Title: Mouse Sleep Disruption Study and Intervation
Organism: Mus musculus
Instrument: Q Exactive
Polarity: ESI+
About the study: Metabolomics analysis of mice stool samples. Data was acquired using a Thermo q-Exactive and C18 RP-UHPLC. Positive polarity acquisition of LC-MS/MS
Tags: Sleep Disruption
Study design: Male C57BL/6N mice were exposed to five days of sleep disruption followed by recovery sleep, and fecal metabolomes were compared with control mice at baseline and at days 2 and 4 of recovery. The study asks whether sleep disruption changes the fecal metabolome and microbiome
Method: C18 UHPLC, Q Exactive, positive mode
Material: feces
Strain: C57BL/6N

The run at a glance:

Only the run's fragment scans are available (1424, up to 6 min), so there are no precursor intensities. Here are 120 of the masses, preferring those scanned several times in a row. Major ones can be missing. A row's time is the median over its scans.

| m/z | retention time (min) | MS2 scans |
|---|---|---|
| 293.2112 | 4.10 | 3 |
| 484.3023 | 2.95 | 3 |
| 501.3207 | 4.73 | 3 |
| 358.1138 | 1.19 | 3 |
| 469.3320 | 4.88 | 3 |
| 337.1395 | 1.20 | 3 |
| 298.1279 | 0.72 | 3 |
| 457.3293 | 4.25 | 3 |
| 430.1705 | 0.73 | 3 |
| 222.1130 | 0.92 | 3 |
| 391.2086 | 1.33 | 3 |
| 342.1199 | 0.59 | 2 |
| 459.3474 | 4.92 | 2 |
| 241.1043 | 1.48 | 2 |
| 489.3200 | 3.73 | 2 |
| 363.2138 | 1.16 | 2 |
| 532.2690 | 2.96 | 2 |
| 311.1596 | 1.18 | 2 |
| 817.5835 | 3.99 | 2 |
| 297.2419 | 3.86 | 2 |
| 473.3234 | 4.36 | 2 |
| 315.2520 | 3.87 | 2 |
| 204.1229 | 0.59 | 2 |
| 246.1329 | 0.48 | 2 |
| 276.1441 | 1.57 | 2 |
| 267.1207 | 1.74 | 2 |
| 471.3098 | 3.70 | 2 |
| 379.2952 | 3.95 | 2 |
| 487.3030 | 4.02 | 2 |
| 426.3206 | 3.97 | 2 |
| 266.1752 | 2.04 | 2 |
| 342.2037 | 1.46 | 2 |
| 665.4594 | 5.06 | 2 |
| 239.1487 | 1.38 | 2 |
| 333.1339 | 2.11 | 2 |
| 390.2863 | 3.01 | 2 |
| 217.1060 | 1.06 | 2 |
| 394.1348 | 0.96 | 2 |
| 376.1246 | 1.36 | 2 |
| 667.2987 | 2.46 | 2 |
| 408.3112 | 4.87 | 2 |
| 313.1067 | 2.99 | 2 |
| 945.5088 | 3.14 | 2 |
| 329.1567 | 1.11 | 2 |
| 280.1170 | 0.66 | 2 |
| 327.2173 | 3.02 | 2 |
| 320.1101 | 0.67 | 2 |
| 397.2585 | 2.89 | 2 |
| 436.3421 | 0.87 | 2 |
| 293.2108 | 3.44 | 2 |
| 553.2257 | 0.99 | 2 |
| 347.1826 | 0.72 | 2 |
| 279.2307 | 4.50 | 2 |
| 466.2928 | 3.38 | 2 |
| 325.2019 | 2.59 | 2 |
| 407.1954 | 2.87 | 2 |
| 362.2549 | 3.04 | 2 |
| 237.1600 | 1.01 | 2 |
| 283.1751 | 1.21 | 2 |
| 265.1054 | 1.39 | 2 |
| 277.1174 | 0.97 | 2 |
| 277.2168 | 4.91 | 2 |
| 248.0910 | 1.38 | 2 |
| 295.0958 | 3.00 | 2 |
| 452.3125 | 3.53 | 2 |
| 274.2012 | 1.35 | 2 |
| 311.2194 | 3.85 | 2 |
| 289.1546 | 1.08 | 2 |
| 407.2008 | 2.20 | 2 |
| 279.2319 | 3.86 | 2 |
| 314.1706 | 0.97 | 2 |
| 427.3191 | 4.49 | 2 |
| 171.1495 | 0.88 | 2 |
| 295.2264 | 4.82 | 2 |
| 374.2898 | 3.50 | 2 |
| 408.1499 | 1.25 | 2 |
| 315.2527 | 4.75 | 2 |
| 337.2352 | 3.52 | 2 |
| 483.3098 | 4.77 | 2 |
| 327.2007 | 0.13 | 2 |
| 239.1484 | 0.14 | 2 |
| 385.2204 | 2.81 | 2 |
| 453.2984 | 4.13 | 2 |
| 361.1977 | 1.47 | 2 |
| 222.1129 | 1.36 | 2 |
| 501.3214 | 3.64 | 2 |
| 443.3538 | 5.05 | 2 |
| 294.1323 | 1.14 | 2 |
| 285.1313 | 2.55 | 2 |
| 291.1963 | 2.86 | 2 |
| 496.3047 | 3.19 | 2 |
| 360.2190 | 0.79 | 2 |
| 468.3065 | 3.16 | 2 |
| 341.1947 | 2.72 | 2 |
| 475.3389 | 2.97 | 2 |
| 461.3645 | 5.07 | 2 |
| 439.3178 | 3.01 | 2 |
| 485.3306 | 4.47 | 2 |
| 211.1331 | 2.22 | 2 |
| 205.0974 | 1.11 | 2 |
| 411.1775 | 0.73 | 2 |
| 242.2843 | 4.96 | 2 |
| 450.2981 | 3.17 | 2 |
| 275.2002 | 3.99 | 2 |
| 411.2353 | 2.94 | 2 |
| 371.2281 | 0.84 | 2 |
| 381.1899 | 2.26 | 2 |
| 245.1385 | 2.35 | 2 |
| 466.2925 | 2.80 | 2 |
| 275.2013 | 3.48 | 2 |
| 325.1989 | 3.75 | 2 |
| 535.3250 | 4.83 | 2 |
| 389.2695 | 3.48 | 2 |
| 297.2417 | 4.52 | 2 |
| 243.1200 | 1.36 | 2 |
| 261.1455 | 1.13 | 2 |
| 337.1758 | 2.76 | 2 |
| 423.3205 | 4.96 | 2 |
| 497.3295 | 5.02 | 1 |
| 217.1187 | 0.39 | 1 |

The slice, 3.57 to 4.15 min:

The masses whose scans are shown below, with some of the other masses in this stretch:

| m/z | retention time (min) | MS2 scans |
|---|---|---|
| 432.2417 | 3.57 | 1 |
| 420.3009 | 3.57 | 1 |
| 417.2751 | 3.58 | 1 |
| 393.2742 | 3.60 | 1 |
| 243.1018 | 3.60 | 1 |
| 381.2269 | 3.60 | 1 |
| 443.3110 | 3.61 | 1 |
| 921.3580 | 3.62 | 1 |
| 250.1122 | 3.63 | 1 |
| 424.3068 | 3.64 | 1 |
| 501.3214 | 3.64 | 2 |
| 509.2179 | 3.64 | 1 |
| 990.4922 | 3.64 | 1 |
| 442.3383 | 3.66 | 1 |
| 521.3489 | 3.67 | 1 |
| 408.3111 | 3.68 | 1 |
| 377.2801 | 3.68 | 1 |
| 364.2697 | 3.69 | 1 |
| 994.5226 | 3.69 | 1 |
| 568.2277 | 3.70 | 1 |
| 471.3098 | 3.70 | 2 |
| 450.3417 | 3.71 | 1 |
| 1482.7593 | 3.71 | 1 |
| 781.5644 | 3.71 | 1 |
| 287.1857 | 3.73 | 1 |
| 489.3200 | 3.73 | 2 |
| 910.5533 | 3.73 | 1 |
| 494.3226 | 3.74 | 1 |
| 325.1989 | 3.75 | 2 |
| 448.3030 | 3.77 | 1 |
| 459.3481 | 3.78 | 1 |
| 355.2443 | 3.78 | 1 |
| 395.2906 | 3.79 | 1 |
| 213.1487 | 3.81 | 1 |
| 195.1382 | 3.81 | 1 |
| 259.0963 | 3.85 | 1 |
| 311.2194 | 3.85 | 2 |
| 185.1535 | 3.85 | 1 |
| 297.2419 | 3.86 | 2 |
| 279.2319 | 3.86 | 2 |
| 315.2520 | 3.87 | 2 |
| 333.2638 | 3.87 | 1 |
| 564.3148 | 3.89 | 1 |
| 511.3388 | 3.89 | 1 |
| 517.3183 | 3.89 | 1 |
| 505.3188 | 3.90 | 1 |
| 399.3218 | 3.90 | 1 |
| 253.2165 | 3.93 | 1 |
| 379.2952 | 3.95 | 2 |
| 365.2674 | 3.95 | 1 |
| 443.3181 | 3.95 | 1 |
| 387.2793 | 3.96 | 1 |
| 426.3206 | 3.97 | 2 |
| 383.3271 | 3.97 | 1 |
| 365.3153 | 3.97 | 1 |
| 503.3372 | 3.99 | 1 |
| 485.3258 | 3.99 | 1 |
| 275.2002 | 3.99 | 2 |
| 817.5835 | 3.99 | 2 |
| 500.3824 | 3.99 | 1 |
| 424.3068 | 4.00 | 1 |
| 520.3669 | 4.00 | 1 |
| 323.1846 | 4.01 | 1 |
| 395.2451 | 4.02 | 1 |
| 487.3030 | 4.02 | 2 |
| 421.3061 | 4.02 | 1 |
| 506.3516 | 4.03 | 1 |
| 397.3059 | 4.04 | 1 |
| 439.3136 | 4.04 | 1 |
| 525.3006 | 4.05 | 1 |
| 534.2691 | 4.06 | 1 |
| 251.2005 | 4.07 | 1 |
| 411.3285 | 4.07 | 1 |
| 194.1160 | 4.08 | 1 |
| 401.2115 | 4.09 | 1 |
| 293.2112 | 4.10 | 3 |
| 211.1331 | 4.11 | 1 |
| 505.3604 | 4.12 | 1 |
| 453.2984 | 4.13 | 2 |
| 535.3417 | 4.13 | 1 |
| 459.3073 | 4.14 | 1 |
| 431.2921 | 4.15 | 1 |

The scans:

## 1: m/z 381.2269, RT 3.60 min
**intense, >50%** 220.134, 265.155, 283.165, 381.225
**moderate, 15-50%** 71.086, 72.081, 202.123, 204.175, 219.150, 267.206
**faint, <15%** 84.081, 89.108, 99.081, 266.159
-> Low-mass fragments fit 89.108 C4H13N2+, 84.081 C5H10N+, 72.081 C4H10N+, 71.086 C5H11+. No formula scored well. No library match.

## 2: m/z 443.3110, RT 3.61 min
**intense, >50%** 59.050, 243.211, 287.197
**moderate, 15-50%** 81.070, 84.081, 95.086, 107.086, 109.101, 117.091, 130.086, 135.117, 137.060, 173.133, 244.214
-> Tentative formulas, best first: C23H43N2O6+, score 0.60. If right, neutral C23H42N2O6, [M+H]+. Under C23H43N2O6+: fragments: 287.197 C14H27N2O4+, 243.211 C18H27+, 173.133 C13H17+, 137.060 C8H9O2+, 135.117 C10H15+, 130.086 C6H12NO2+, 117.091 C6H13O2+, 109.101 C8H13+, 107.086 C8H11+, 95.086 C7H11+, 84.081 C5H10N+, 81.070 C6H9+, 59.050 C3H7O+. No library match.

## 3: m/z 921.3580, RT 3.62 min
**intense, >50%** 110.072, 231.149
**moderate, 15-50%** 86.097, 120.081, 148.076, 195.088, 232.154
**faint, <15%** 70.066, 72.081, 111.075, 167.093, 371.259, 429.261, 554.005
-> Ion formula probably C42H53N10O12S+. A better scan would help confirm this. (p = 0.76).
Assigned peaks: 231.149 C14H19N2O+; 167.093 C7H11N4O+; 148.076 C9H10NO+; 120.081 C8H10N+; 110.072 C5H8N3+; 86.097 C5H12N+; 72.081 C4H10N+; 70.066 C4H8N+

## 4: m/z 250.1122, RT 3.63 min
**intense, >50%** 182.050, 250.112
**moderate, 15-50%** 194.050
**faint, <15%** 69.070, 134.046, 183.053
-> Ion formula C11H16N5S+; adduct and structure open. (p = 1.00).
Assigned peaks: 250.112 C11H16N5S+ precursor; 194.050 C7H8N5S+ (C4H8 lost); 182.050 C6H8N5S+ (C5H8 lost); 69.070 C5H9+

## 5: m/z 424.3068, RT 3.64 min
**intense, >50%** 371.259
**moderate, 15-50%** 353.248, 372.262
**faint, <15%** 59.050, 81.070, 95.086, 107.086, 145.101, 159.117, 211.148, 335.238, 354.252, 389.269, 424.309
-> [M+NH4]+ of C24H38O5; probably 3-Dehydrocholic acid, CC(CCC(=O)O)C1CCC2C3C(O)CC4CC(=O)CCC4(C)C3CC(O)C12C or a near isomer. (p = 0.87).
Assigned peaks: 424.309 C24H42NO5+ precursor; 389.269 C24H37O4+ (H2O + NH3 lost); 371.259 C24H35O3+ (2 H2O + NH3 lost); 353.248 C24H33O2+; 335.238 C24H31O+; 159.117 C12H15+; 95.086 C7H11+; 59.050 C3H7O+
Chance of each structure for C24H38O5 [M+NH4]+: 3-Dehydrocholic acid, CC(CCC(=O)O)C1CCC2C3C(O)CC4CC(=O)CCC4(C)C3CC(O)C12C 0.39; something else 0.61

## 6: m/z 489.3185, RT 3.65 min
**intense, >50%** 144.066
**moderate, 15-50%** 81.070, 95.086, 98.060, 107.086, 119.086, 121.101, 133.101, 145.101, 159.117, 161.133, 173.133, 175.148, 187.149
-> Ion formula C29H45O6+; adduct and structure open. (p = 0.96).
Assigned peaks: 187.149 C14H19+; 175.148 C13H19+; 173.133 C13H17+; 161.133 C12H17+; 159.117 C12H15+; 145.101 C11H13+; 119.086 C9H11+; 107.086 C8H11+; 95.086 C7H11+; 81.070 C6H9+
Chance of each structure for C29H44O6 [M+H]+: CC1(C)CCC2(C(=O)O)CCC3=C(CCC4C3(C)CCC3C4(C)CC(O)C(O)C3(C)C(=O)O)C2C1 0.20; something else 0.80

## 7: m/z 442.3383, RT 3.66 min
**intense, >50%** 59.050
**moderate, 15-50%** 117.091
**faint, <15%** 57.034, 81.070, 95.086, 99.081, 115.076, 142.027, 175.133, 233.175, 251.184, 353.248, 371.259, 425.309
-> Likely PPG (7), CC(O)COC(C)COC(C)COC(C)COC(C)COC(C)COC(C)CO (C21H44O8, [M+NH4]+). (p = 0.83). Likely class: Organooxygen compounds.
Assigned peaks: 233.175 C12H25O4+; 175.133 C9H19O3+; 117.091 C6H13O2+; 95.086 C7H11+; 59.050 C3H7O+; 57.034 C3H5O+
Chance of each structure for C21H44O8 [M+NH4]+: PPG (7), CC(O)COC(C)COC(C)COC(C)COC(C)COC(C)COC(C)CO 0.83; CC(O)COCC(C)OCC(C)OCC(C)OCC(C)OCC(C)OCC(C)O 0.03; something else 0.14

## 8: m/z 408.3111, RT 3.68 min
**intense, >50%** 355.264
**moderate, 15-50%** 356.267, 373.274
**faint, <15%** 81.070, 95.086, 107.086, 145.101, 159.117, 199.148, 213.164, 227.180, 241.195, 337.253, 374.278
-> [M+NH4]+ of C24H38O4; a weak lead is 7alpha-hydroxy-3-oxo-5beta-cholan-24-oate, CC(CCC(=O)O)C1CCC2C3C(O)CC4CC(=O)CCC4(C)C3CCC12C or something close to it. (p = 0.69).
Assigned peaks: 373.274 C24H37O3+ (H2O + NH3 lost); 355.264 C24H35O2+ (2 H2O + NH3 lost); 337.253 C24H33O+; 213.164 C16H21+; 199.148 C15H19+; 159.117 C12H15+; 145.101 C11H13+; 107.086 C8H11+; 95.086 C7H11+; 81.070 C6H9+

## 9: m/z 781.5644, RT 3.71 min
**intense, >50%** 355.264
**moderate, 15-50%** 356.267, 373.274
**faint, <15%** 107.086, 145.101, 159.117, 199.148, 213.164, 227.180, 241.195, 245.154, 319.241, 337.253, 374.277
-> Elutes with scan 8, and together they fit one molecule, C24H38O4, as [M+NH4]+ there and [2M+H]+ here. That would make the ion C48H77O8+.
Assigned peaks: 373.274 C24H37O3+; 355.264 C24H35O2+; 337.253 C24H33O+; 227.180 C17H23+; 213.164 C16H21+; 199.148 C15H19+

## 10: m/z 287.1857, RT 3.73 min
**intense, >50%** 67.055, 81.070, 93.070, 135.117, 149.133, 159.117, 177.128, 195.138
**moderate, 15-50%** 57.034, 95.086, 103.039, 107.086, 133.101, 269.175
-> Ion formula C15H27O5+; adduct and structure open. (p = 0.97).
Assigned peaks: 269.175 C15H25O4+ (H2O lost); 195.138 C12H19O2+ (C3H8O3 lost); 177.128 C12H17O+; 159.117 C12H15+; 149.133 C11H17+; 135.117 C10H15+; 107.086 C8H11+; 103.039 C4H7O3+; 95.086 C7H11+; 93.070 C7H9+; 81.070 C6H9+; 67.055 C5H7+; 57.034 C3H5O+

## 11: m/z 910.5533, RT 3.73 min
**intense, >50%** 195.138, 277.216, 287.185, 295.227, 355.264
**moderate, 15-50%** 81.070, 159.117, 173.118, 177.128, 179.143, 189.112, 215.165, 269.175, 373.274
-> Low-mass fragments fit 159.117 C12H15+, 81.070 C6H9+. No formula scored well. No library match.

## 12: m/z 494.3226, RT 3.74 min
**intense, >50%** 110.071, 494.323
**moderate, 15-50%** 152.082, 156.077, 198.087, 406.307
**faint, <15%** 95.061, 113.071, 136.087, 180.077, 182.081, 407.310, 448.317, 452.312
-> Likely formula C26H43N3O6 ([M+H]+, ion C26H44N3O6+). (p = 0.93).
Assigned peaks: 494.323 C26H44N3O6+ precursor; 452.312 C24H42N3O5+ (C2H2O lost); 448.317 C25H42N3O4+ (CH2O2 lost); 406.307 C23H40N3O3+ (C3H4O3 lost); 198.087 C8H12N3O3+; 182.081 C9H12NO3+; 180.077 C8H10N3O2+; 156.077 C6H10N3O2+; 152.082 C7H10N3O+; 136.087 C7H10N3+; 113.071 C5H9N2O+; 110.071 C5H8N3+; 95.061 C5H7N2+
Chance of each structure for C26H43N3O6 [M+H]+: CC(=O)N(C(=O)CCCCCCCCCCCCCCCCC(=O)O)C(Cc1cnc[nH]1)C(=O)O (in silico) 0.17; something else 0.83

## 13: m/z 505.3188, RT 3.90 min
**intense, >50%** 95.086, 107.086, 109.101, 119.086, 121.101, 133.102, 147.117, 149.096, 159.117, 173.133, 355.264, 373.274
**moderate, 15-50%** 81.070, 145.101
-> Ion formula C29H45O7+; adduct and structure open. (p = 0.99).
Assigned peaks: 373.274 C24H37O3+; 355.264 C24H35O2+; 173.133 C13H17+; 159.117 C12H15+; 149.096 C10H13O+; 147.117 C11H15+; 145.101 C11H13+; 119.086 C9H11+; 109.101 C8H13+; 107.086 C8H11+; 95.086 C7H11+; 81.070 C6H9+

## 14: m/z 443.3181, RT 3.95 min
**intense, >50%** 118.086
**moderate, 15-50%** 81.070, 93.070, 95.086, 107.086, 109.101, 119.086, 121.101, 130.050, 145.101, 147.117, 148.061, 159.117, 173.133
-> Ion formula probably C28H43O4+. (p = 0.70).
Assigned peaks: 173.133 C13H17+; 159.117 C12H15+; 147.117 C11H15+; 145.101 C11H13+; 119.086 C9H11+; 109.101 C8H13+; 107.086 C8H11+; 95.086 C7H11+; 93.070 C7H9+; 81.070 C6H9+

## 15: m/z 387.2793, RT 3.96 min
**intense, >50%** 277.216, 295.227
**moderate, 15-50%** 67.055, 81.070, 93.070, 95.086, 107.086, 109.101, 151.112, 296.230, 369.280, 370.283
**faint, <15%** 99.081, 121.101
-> Low-mass fragments fit 109.101 C8H13+, 107.086 C8H11+, 95.086 C7H11+, 93.070 C7H9+, 81.070 C6H9+, 67.055 C5H7+. No formula scored well. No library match.

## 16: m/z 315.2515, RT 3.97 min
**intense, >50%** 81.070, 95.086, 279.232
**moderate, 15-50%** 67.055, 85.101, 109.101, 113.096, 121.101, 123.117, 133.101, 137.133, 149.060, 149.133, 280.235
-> Likely formula C18H34O4 ([M+H]+, ion C18H35O4+). (p = 0.92). Likely class: Fatty Acyls.
Assigned peaks: 279.232 C18H31O2+ (2 H2O lost); 149.133 C11H17+; 137.133 C10H17+; 123.117 C9H15+; 113.096 C7H13O+; 109.101 C8H13+; 95.086 C7H11+; 85.101 C6H13+; 81.070 C6H9+; 67.055 C5H7+

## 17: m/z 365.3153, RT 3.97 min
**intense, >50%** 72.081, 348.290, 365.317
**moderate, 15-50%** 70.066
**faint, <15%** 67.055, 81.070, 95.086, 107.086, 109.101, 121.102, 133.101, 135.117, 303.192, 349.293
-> Tentatively the lipid FA 18:3;O amide of putrescine (C22H40N2O2, [M+H]+). (p = 0.85).
Assigned peaks: 365.317 C22H41N2O2+ precursor; 348.290 C22H38NO2+ (NH3 lost); 135.117 C10H15+; 109.101 C8H13+; 107.086 C8H11+; 95.086 C7H11+; 81.070 C6H9+; 72.081 C4H10N+; 70.066 C4H8N+; 67.055 C5H7+

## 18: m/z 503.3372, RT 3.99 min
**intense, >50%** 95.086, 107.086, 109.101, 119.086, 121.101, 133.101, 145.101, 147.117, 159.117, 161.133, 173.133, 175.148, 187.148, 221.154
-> Level 3: C30H46O6 | [M+H]+ | ilexgeninA or isomer | CC1CCC2(C(=O)O)CCC3(C)C(=CCC4C5(C)CCC(O)C(C)(C(=O)O)C5CCC43C)C2C1(C)O.
Assigned peaks: 221.154 C14H21O2+; 187.148 C14H19+; 175.148 C13H19+; 173.133 C13H17+; 161.133 C12H17+; 159.117 C12H15+; 147.117 C11H15+; 145.101 C11H13+; 119.086 C9H11+; 109.101 C8H13+; 107.086 C8H11+; 95.086 C7H11+

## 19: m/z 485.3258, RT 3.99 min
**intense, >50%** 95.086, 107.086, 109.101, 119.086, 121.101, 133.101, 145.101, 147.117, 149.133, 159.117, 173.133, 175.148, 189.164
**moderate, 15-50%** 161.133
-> Appears at about the same time as scan 18, and together they fit one molecule, C30H46O6, as [M+H]+ there and [M+H-H2O]+ here. That would make the ion C30H45O5+.
Assigned peaks: 189.164 C14H21+; 175.148 C13H19+; 173.133 C13H17+; 161.133 C12H17+; 159.117 C12H15+; 149.133 C11H17+; 147.117 C11H15+; 145.101 C11H13+; 119.086 C9H11+; 109.101 C8H13+; 107.086 C8H11+; 95.086 C7H11+

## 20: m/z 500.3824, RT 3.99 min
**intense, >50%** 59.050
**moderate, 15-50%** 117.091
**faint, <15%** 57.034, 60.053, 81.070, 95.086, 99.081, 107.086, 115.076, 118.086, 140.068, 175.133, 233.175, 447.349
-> Likely PPG (8), CC(O)COC(C)COC(C)COC(C)COC(C)COC(C)COC(C)COC(C)CO (C24H50O9, [M+NH4]+). (p = 0.70).
Assigned peaks: 175.133 C9H19O3+; 117.091 C6H13O2+; 115.076 C6H11O2+; 59.050 C3H7O+; 57.034 C3H5O+
Chance of each structure for C24H50O9 [M+NH4]+: PPG (8), CC(O)COC(C)COC(C)COC(C)COC(C)COC(C)COC(C)COC(C)CO 0.70; CC(O)COC(C)COC(C)COC(C)COCC(C)OCC(C)OCC(C)OCC(C)O 0.06; something else 0.24

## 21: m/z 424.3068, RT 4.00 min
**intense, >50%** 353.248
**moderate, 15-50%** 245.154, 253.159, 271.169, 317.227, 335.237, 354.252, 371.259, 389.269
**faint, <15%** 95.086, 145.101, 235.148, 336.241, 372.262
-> Tentatively 7-Ketodeoxycholic acid, CC(CCC(=O)O)C1CCC2C3C(=O)CC4CC(O)CCC4(C)C3CC(O)C12C (C24H38O5, [M+NH4]+). (p = 0.66). Likely class: Steroids and steroid derivatives.
Assigned peaks: 389.269 C24H37O4+ (H2O + NH3 lost); 371.259 C24H35O3+ (2 H2O + NH3 lost); 353.248 C24H33O2+; 335.237 C24H31O+; 145.101 C11H13+; 95.086 C7H11+
Chance of each structure for C24H38O5 [M+NH4]+: 7-Ketodeoxycholic acid, CC(CCC(=O)O)C1CCC2C3C(=O)CC4CC(O)CCC4(C)C3CC(O)C12C 0.66; something else 0.34

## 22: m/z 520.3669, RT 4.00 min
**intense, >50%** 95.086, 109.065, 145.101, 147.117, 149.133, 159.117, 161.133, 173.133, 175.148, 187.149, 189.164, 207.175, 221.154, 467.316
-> Elutes with scan 18, and together they fit one molecule, C30H46O6, as [M+H]+ there and [M+NH4]+ here. The ion is then C30H50NO6+.
Assigned peaks: 467.316 C30H43O4+ (2 H2O + NH3 lost); 221.154 C14H21O2+; 207.175 C14H23O+; 189.164 C14H21+; 187.149 C14H19+; 175.148 C13H19+; 173.133 C13H17+; 161.133 C12H17+; 159.117 C12H15+; 149.133 C11H17+; 147.117 C11H15+; 145.101 C11H13+; 109.065 C7H9O+; 95.086 C7H11+
Chance of each structure for C30H46O6 [M+NH4]+: ilexgeninA, CC1CCC2(C(=O)O)CCC3(C)C(=CCC4C5(C)CCC(O)C(C)(C(=O)O)C5CCC43C)C2C1(C)O 0.11; 1-Hydroxy-2-oxopomolic acid, CC1CCC2(C(=O)O)CCC3(C)C(=CCC4C5(C)C(O)C(=O)C(O)C(C)(C)C5CCC43C)C2C1(C)O 0.07; something else 0.82

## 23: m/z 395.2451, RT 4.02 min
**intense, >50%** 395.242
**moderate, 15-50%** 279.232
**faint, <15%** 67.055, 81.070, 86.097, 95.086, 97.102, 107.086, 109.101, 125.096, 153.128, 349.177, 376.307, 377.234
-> Neutral losses: H2O to 377.234. Low-mass fragments fit 125.096 C8H13O+, 109.101 C8H13+, 107.086 C8H11+, 97.102 C7H13+, 95.086 C7H11+, 86.097 C5H12N+, 81.070 C6H9+, 67.055 C5H7+. No formula scored well. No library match.

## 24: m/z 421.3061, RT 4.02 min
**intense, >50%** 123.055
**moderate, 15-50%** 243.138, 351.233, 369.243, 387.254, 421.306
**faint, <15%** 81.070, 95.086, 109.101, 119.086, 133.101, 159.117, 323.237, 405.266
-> Low-mass fragments fit 159.117 C12H15+, 119.086 C9H11+, 109.101 C8H13+, 95.086 C7H11+, 81.070 C6H9+. Tentative formulas, best first: C24H41N2O4+, score 0.11. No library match.

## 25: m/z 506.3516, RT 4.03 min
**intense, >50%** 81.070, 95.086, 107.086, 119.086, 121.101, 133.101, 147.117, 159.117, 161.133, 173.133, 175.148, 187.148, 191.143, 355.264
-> Likely formula C29H44O6 ([M+NH4]+, ion C29H48NO6+). A better scan would help confirm this. (p = 0.76).
Assigned peaks: 355.264 C24H35O2+; 191.143 C13H19O+; 187.148 C14H19+; 175.148 C13H19+; 173.133 C13H17+; 161.133 C12H17+; 159.117 C12H15+; 147.117 C11H15+; 119.086 C9H11+; 107.086 C8H11+; 95.086 C7H11+; 81.070 C6H9+

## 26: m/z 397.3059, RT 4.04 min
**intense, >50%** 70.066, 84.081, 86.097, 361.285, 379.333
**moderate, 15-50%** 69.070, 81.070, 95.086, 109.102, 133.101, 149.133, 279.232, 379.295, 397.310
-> Ion formula probably C22H41N2O4+. A better scan would help confirm this. (p = 0.72).
Assigned peaks: 397.310 C22H41N2O4+ precursor; 379.295 C22H39N2O3+ (H2O lost); 361.285 C22H37N2O2+ (2 H2O lost); 279.232 C18H31O2+; 149.133 C11H17+; 109.102 C8H13+; 95.086 C7H11+; 86.097 C5H12N+; 84.081 C5H10N+; 81.070 C6H9+; 70.066 C4H8N+; 69.070 C5H9+

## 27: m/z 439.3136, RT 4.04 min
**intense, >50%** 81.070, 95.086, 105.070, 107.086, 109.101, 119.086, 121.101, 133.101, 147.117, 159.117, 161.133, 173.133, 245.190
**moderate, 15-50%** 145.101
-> Low-mass fragments fit 173.133 C13H17+, 161.133 C12H17+, 159.117 C12H15+, 147.117 C11H15+, 145.101 C11H13+, 119.086 C9H11+, 109.101 C8H13+, 107.086 C8H11+, 105.070 C8H9+, 95.086 C7H11+, 81.070 C6H9+. No formula scored well. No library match.

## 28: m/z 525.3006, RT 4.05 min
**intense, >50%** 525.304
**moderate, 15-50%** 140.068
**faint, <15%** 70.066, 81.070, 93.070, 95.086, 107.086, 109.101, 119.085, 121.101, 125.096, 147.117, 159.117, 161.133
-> Low-mass fragments fit 161.133 C12H17+, 159.117 C12H15+, 147.117 C11H15+, 119.085 C9H11+, 109.101 C8H13+, 107.086 C8H11+, 95.086 C7H11+, 93.070 C7H9+, 81.070 C6H9+, 70.066 C4H8N+. No formula scored well. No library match.

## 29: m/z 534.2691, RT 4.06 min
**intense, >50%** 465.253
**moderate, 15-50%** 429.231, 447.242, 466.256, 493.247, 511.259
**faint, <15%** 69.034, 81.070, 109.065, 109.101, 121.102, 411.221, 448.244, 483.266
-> Low-mass fragments fit 109.101 C8H13+, 81.070 C6H9+, 69.034 C4H5O+. No formula scored well. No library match.

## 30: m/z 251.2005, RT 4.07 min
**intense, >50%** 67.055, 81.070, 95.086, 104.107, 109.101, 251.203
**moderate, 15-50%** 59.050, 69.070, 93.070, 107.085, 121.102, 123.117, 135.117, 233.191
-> Ion formula C16H27O2+; adduct and structure open. (p = 1.00).
Assigned peaks: 251.203 C16H27O2+ precursor; 233.191 C16H25O+ (H2O lost); 135.117 C10H15+; 123.117 C9H15+; 109.101 C8H13+; 107.085 C8H11+; 95.086 C7H11+; 93.070 C7H9+; 81.070 C6H9+; 69.070 C5H9+; 67.055 C5H7+; 59.050 C3H7O+

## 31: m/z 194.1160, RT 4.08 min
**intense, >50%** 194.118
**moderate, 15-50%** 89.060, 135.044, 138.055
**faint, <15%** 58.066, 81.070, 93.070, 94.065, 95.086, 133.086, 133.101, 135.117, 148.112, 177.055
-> Low-mass fragments fit 148.112 C10H14N+, 135.117 C10H15+, 95.086 C7H11+, 94.065 C6H8N+, 93.070 C7H9+, 89.060 C4H9O2+, 81.070 C6H9+, 58.066 C3H8N+. No formula scored well. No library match.

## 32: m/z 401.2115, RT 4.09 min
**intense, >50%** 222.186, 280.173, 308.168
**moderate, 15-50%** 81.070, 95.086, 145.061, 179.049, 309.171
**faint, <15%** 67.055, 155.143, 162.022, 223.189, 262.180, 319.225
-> Likely formula C19H32N2O5S ([M+H]+, ion C19H33N2O5S+). (p = 0.79).
Assigned peaks: 319.225 C15H31N2O5+ (C4H2S lost); 308.168 C17H26NO2S+ (C2H7NO3 lost); 280.173 C16H26NOS+; 262.180 C16H24NO2+; 222.186 C14H24NO+; 162.022 C5H8NO3S+; 155.143 C10H19O+; 145.061 C5H9N2O3+; 95.086 C7H11+; 81.070 C6H9+; 67.055 C5H7+

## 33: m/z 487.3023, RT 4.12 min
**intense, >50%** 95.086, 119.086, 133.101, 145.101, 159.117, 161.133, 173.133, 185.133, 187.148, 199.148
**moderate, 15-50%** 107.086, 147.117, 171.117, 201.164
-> Ion formula probably C29H43O6+. A better scan would help confirm this. (p = 0.90).
Assigned peaks: 201.164 C15H21+; 199.148 C15H19+; 187.148 C14H19+; 185.133 C14H17+; 173.133 C13H17+; 171.117 C13H15+; 161.133 C12H17+; 159.117 C12H15+; 147.117 C11H15+; 145.101 C11H13+; 119.086 C9H11+; 107.086 C8H11+; 95.086 C7H11+

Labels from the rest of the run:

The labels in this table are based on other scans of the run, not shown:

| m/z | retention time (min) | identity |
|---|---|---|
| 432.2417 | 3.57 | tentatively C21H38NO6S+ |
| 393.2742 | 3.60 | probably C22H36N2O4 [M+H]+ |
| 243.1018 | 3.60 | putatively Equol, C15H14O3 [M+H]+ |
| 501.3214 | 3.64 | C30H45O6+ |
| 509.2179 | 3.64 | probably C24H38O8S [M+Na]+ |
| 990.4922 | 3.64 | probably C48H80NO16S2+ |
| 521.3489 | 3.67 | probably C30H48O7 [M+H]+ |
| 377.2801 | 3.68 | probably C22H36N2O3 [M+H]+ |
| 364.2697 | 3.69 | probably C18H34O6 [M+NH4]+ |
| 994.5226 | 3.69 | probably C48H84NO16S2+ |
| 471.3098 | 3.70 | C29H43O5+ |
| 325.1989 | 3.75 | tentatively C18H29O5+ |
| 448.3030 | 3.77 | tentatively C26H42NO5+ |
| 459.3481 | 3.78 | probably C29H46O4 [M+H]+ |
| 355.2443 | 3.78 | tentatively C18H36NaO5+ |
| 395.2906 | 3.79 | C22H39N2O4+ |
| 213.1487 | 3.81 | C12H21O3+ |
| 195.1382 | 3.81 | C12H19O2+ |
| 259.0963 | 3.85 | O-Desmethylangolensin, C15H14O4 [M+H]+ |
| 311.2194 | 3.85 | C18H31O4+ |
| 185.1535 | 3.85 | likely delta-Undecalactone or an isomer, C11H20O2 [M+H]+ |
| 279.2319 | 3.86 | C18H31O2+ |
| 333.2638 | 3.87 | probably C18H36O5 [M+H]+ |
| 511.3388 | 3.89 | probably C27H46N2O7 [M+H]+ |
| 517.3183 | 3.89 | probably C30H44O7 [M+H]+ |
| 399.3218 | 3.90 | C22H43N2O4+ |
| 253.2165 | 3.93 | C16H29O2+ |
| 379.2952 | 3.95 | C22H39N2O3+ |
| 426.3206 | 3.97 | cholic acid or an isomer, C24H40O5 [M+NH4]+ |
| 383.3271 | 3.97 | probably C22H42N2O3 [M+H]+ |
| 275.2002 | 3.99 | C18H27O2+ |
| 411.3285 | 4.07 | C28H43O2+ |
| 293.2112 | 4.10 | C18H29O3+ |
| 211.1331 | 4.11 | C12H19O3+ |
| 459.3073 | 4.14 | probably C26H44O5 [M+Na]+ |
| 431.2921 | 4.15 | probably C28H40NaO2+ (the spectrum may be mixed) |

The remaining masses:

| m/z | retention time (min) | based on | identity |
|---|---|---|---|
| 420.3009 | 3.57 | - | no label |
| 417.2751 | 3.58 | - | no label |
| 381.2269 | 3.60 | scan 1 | no label |
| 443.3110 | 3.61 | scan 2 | no label |
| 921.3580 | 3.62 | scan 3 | tentatively C42H53N10O12S+ |
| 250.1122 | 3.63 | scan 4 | C11H16N5S+ |
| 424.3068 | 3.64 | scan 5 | likely 3-Dehydrocholic acid or an isomer, C24H38O5 [M+NH4]+ |
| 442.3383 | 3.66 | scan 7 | likely PPG (7), C21H44O8 [M+NH4]+, usually a lab contaminant |
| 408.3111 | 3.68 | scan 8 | tentatively 7alpha-hydroxy-3-oxo-5beta-cholan-24-oate or an isomer, C24H38O4 [M+NH4]+ |
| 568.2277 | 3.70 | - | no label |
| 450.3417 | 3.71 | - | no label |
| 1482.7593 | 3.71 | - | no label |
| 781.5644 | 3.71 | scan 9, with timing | probably [2M+H]+ of the molecule that gives 408.3111 (tentatively 7alpha-hydroxy-3-oxo-5beta-cholan-24-oate or an isomer) |
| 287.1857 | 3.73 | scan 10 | C15H27O5+ |
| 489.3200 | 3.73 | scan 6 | C29H45O6+ |
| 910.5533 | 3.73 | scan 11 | no label |
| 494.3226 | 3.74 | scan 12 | probably C26H43N3O6 [M+H]+ |
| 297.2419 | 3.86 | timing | probably [M+H-2H2O]+ of the molecule that gives 333.2638 (C18H36O5) |
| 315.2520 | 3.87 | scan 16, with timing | probably [M+H-H2O]+ of the molecule that gives 333.2638 (C18H36O5) |
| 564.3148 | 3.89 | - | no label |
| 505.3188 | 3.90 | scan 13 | C29H45O7+ |
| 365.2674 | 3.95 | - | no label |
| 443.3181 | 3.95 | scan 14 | tentatively C28H43O4+ |
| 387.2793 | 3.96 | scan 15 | no label |
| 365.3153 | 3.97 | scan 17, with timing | tentatively FA 18:3;O amide of putrescine, C22H40N2O2 [M+H]+, though it may just be [M+H-H2O]+ of the molecule that gives 383.3271 (C22H42N2O3) |
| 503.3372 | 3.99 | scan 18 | tentatively ilexgeninA or an isomer, C30H46O6 [M+H]+ |
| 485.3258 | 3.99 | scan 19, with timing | probably [M+H-H2O]+ of the molecule that gives 503.3372 (tentatively ilexgeninA or an isomer) |
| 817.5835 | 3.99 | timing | probably [2M+H]+ of the molecule that gives 426.3206 (cholic acid or an isomer) |
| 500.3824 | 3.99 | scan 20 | likely PPG (8), C24H50O9 [M+NH4]+, usually a lab contaminant |
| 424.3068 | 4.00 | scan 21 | tentatively 7-Ketodeoxycholic acid, C24H38O5 [M+NH4]+ |
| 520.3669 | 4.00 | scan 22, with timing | probably [M+NH4]+ of the molecule that gives 503.3372 (tentatively ilexgeninA or an isomer) |
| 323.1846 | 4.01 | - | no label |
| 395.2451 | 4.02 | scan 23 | no label |
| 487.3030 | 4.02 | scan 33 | tentatively C29H43O6+ |
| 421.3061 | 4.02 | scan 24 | no label |
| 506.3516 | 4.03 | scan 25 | probably C29H44O6 [M+NH4]+ |
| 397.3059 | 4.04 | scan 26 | tentatively C22H41N2O4+ |
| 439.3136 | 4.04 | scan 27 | no label |
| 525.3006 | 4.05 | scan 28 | no label |
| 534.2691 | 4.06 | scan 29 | no label |
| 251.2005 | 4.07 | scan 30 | C16H27O2+ |
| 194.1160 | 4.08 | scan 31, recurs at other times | no label (perhaps background, or a peak's tail) |
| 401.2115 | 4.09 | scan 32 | probably C19H32N2O5S [M+H]+ |
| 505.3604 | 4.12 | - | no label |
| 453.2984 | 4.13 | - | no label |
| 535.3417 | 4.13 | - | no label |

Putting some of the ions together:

- At 3.68 min, 2 masses probably come from one molecule, tentatively 7alpha-hydroxy-3-oxo-5beta-cholan-24-oate or an isomer (C24H38O4): 408.3111 [M+NH4]+ and 781.5644 [2M+H]+.
- At 3.87 min, 3 masses probably come from one molecule, C18H36O5: 333.2638 [M+H]+, 315.2520 [M+H-H2O]+ and 297.2419 [M+H-2H2O]+.
- At 3.97 min, 2 masses probably come from one molecule, cholic acid or an isomer (C24H40O5): 426.3206 [M+NH4]+ and 817.5835 [2M+H]+.
- At 3.99 min, 3 masses probably come from one molecule, tentatively ilexgeninA or an isomer (C30H46O6): 503.3372 [M+H]+, 520.3669 [M+NH4]+ and 485.3258 [M+H-H2O]+.